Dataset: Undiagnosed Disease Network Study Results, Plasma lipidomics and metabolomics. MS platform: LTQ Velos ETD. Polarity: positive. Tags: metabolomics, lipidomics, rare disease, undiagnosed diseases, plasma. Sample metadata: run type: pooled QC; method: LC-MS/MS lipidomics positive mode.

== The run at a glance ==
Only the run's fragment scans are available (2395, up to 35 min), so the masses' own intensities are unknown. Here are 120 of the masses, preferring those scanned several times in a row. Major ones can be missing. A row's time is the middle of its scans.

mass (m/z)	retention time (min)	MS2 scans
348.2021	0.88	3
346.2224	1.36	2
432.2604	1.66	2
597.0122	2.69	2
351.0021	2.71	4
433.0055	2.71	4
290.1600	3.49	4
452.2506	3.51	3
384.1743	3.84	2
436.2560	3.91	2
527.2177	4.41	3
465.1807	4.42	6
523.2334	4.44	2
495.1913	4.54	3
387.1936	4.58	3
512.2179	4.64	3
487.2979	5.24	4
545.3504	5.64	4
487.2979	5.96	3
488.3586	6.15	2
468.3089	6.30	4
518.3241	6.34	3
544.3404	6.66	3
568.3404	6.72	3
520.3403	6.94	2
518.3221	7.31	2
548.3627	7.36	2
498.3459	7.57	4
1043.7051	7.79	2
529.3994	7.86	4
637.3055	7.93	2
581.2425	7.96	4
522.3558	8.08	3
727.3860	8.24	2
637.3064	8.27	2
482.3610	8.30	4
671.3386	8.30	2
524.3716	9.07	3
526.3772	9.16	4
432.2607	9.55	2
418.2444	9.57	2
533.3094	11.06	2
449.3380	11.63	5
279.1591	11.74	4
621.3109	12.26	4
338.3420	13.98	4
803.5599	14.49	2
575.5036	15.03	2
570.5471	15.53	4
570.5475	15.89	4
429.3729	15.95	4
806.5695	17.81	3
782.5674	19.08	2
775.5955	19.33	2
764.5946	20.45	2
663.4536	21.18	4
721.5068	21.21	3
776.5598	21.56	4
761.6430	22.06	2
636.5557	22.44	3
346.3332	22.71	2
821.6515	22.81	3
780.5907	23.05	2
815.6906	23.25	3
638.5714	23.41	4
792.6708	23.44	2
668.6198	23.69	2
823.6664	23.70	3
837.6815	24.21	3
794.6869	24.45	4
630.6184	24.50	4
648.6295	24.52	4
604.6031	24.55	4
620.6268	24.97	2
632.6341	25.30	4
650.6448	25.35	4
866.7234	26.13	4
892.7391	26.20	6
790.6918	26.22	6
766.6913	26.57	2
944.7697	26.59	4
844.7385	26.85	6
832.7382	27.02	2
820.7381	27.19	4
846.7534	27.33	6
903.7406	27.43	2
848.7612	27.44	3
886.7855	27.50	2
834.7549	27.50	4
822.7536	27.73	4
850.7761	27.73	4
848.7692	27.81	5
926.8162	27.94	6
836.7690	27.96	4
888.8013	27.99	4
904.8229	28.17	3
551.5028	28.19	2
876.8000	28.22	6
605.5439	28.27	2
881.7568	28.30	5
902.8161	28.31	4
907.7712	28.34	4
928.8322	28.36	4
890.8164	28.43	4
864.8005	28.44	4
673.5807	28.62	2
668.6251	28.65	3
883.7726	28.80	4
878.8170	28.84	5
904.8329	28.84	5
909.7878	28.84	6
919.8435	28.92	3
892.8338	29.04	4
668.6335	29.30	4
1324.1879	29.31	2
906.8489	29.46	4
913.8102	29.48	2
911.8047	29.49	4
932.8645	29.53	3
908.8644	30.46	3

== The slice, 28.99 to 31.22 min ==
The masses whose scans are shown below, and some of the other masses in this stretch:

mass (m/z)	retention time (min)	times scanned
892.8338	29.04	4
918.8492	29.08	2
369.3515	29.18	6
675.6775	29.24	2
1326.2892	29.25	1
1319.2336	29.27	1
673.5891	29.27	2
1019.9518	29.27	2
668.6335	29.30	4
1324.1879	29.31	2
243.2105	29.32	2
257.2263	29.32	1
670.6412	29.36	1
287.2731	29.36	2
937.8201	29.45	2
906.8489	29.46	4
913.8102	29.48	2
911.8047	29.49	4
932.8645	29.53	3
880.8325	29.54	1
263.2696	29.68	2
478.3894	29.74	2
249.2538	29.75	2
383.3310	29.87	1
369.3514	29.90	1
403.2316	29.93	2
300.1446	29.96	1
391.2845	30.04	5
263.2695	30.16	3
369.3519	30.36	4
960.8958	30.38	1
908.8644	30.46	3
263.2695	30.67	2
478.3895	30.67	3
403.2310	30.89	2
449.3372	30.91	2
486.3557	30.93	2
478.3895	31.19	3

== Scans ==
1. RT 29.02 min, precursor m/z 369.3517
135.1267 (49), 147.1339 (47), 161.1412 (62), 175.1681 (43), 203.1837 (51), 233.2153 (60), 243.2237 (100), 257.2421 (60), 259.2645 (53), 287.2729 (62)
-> Tentative composition C27H45+. This scan alone may not settle the call. Some main peaks are unassigned, so the spectrum may be mixed.

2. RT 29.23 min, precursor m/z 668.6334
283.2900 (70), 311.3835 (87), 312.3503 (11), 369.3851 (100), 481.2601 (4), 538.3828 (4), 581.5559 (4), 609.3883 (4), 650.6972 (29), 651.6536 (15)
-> The ion is C45H82NO2+. This scan alone may not settle the call. Some main peaks are unassigned, so the spectrum may be mixed.

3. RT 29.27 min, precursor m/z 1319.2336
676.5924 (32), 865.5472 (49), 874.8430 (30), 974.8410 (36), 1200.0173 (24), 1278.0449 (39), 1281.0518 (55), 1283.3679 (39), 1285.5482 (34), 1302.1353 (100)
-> Tentative composition C90H160NO4+. This ion alone may not settle the call.

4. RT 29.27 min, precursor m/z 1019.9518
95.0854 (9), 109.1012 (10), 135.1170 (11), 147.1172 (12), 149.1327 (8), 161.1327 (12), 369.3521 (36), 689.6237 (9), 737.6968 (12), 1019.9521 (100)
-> Likely formula C72H122O2 ([M+H]+, ion C72H123O2+). This scan alone may not settle the call. Confidence 0.71.
Ranked candidates for C72H122O2 [M+H]+: CC(C)CCCC(C)C1CCC2C3CC=C4CC(CCCCCCCCC=CCCCCCCCC(=O)OC5CCC6(C)C(=CCC7C6CCC6(C)C(C(C)CCCC(C)C)CCC76)C5)CCC4(C)C3CCC12C 0.25; none of these 0.75
Peak assignments: 1019.9521: precursor; 737.6968: C54H89+; 689.6237: C48H81O2+; 369.3521: C27H45+; 161.1327: C12H17+; 149.1327: C11H17+; 147.1172: C11H15+; 135.1170: C10H15+; 109.1012: C8H13+; 95.0854: C7H11+

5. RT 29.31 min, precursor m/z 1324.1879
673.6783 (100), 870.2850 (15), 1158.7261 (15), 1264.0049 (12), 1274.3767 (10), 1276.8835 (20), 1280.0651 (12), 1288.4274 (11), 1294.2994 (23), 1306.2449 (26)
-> The ion is C90H156NaO4+. This ion alone may not settle the call.

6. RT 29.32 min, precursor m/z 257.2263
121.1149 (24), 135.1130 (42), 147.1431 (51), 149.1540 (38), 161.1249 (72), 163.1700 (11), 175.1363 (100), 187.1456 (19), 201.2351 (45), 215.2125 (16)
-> The ion is C19H29+. This scan alone may not settle the call. Some main peaks are unassigned, so the spectrum may be mixed.

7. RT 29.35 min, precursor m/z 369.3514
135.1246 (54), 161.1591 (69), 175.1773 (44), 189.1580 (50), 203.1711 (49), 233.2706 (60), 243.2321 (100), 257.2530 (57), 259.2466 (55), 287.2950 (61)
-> Tentative composition C27H45+. This scan alone may not settle the call. Some main peaks are unassigned, so the spectrum may be mixed.

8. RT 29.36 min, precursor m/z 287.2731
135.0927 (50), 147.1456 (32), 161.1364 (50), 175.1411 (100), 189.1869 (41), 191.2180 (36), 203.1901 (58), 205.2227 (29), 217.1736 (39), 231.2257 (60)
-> The ion is C21H35+. This scan alone may not settle the call. Some main peaks are unassigned, so the spectrum may be mixed.

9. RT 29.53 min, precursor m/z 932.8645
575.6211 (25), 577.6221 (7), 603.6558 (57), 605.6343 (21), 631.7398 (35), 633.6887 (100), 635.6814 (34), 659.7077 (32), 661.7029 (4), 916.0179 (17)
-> Tentative composition C59H114NO6+. This scan alone may not settle the call.

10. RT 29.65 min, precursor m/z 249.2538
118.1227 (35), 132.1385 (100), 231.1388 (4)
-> By mass alone: 132.1385 C7H18NO+, 118.1227 C6H16NO+. Formula: undetermined. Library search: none.

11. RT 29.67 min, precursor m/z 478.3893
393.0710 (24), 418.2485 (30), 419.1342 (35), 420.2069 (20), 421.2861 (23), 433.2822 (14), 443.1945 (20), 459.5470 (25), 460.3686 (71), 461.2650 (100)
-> Tentative composition C29H52NO4+. This scan alone may not settle the call.

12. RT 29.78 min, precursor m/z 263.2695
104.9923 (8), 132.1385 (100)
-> Tentative composition C14H35N2O2+. Confidence 0.74.
Peak assignments: 132.1385: C7H18NO+

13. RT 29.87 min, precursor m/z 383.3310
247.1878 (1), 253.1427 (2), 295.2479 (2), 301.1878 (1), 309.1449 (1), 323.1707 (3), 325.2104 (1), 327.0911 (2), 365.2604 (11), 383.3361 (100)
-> Formula: undetermined. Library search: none.

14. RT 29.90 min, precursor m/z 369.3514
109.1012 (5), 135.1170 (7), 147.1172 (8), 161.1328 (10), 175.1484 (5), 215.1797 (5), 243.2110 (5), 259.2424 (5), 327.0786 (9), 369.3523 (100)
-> [M+H-H2O]+ of C27H46O; best candidate, uncertain: Cholesterol, CC(C)CCCC(C)C1CCC2C3CC=C4CC(O)CCC4(C)C3CCC12C. Confidence 0.60. Class: Steroids and steroid derivatives.
Ranked candidates for C27H46O [M+H-H2O]+: Cholesterol, CC(C)CCCC(C)C1CCC2C3CC=C4CC(O)CCC4(C)C3CCC12C 0.60; none of these 0.40
Peak assignments: 369.3523: precursor; 259.2424: C19H31+; 243.2110: C18H27+; 215.1797: C16H23+; 175.1484: C13H19+; 161.1328: C12H17+; 147.1172: C11H15+; 135.1170: C10H15+; 109.1012: C8H13+

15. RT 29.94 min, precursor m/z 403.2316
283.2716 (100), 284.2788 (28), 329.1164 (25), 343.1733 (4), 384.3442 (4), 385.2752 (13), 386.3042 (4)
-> Tentative composition C20H35O8+. This scan alone may not settle the call. Some main peaks are unassigned, so the spectrum may be mixed.

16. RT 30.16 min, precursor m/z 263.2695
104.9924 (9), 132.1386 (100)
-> Tentative composition C14H35N2O2+. Confidence 0.74.
Peak assignments: 132.1386: C7H18NO+

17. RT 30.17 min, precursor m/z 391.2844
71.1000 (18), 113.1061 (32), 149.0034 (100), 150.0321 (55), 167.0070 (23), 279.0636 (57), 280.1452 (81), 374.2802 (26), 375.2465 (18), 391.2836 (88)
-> Tentative composition C24H39O4+. This scan alone may not settle the call. Some main peaks are unassigned, so the spectrum may be mixed.

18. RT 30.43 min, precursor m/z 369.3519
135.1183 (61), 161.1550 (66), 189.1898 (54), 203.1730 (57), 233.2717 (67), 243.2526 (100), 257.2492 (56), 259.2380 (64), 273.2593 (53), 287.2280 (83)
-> Tentative composition C27H45+. This scan alone may not settle the call. Some main peaks are unassigned, so the spectrum may be mixed.

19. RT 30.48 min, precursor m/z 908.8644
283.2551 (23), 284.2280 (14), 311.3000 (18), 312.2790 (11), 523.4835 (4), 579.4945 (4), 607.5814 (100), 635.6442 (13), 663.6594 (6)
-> Tentative composition C57H114NO6+.

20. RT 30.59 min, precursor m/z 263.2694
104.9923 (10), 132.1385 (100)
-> Tentative composition C14H35N2O2+. Confidence 0.74.
Peak assignments: 132.1385: C7H18NO+

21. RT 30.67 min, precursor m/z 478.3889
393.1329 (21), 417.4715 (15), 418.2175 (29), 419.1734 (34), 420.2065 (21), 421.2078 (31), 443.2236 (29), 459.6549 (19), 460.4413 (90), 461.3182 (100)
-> Tentative composition C29H52NO4+.

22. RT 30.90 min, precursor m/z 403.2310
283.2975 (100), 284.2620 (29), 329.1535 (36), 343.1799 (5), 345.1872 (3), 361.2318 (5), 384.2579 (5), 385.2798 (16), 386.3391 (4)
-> Tentative composition C20H35O8+. This scan alone may not settle the call. Some main peaks are unassigned, so the spectrum may be mixed.

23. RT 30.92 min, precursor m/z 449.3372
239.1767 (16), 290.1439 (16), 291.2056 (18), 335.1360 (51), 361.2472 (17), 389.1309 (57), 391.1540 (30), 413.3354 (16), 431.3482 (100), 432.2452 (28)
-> Tentative composition C26H45N2O4+. This scan alone may not settle the call.

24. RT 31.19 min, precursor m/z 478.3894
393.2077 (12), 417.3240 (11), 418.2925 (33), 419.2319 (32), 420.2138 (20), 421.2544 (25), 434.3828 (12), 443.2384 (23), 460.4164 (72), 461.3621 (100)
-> Tentative composition C29H52NO4+.

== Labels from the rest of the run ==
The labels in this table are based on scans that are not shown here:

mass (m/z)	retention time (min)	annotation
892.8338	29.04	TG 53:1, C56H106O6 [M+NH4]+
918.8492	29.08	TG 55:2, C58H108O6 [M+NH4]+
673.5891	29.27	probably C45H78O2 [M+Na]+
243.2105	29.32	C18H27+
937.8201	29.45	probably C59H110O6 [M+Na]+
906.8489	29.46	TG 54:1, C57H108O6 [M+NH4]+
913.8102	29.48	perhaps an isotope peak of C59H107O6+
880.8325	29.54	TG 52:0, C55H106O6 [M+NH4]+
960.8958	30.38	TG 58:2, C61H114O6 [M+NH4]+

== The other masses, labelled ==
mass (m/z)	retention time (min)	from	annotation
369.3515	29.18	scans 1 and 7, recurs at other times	tentatively C27H45+ (the spectrum may be mixed) (perhaps background, or a peak's tail)
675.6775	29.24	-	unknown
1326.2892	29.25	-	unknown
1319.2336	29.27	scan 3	tentatively C90H160NO4+
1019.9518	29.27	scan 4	probably C72H122O2 [M+H]+
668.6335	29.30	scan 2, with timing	probably [M+NH4]+ of the molecule that gives 673.5891 (C45H78O2)
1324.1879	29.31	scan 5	probably C90H156NaO4+
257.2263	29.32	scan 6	probably C19H29+ (the spectrum may be mixed)
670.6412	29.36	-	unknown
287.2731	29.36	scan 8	probably C21H35+ (the spectrum may be mixed)
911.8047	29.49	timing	probably [M+Na]+ of the molecule that gives 906.8489 (TG 54:1)
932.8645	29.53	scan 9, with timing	probably [M+NH4]+ of the molecule that gives 937.8201 (C59H110O6)
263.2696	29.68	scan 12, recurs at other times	tentatively C14H35N2O2+ (perhaps background, or a peak's tail)
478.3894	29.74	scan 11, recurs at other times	tentatively C29H52NO4+ (perhaps background, or a peak's tail)
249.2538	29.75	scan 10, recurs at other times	unknown (perhaps background, or a peak's tail)
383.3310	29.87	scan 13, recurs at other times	unknown (perhaps background, or a peak's tail)
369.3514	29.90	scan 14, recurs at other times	tentatively Cholesterol, C27H46O [M+H-H2O]+ (perhaps background, or a peak's tail)
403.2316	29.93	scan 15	tentatively C20H35O8+ (the spectrum may be mixed)
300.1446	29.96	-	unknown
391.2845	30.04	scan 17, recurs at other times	tentatively C24H39O4+ (the spectrum may be mixed) (perhaps background, or a peak's tail)
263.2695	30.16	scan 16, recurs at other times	tentatively C14H35N2O2+ (perhaps background, or a peak's tail)
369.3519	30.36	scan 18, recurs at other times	tentatively C27H45+ (the spectrum may be mixed) (perhaps background, or a peak's tail)
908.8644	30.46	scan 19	tentatively C57H114NO6+
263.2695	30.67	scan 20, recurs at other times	tentatively C14H35N2O2+ (perhaps background, or a peak's tail)
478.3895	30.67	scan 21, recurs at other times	tentatively C29H52NO4+ (perhaps background, or a peak's tail)
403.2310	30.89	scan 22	tentatively C20H35O8+ (the spectrum may be mixed)
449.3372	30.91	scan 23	tentatively C26H45N2O4+
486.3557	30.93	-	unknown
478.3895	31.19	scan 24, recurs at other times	tentatively C29H52NO4+ (perhaps background, or a peak's tail)

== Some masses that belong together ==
- At 29.27 min, 2 masses probably come from one molecule, C45H78O2: 673.5891 [M+Na]+ and 668.6335 [M+NH4]+.
- At 29.45 min, 2 masses probably come from one molecule, C59H110O6: 937.8201 [M+Na]+ and 932.8645 [M+NH4]+.
- At 29.46 min, 2 masses probably come from one molecule, TG 54:1 (C57H108O6): 906.8489 [M+NH4]+ and 911.8047 [M+Na]+.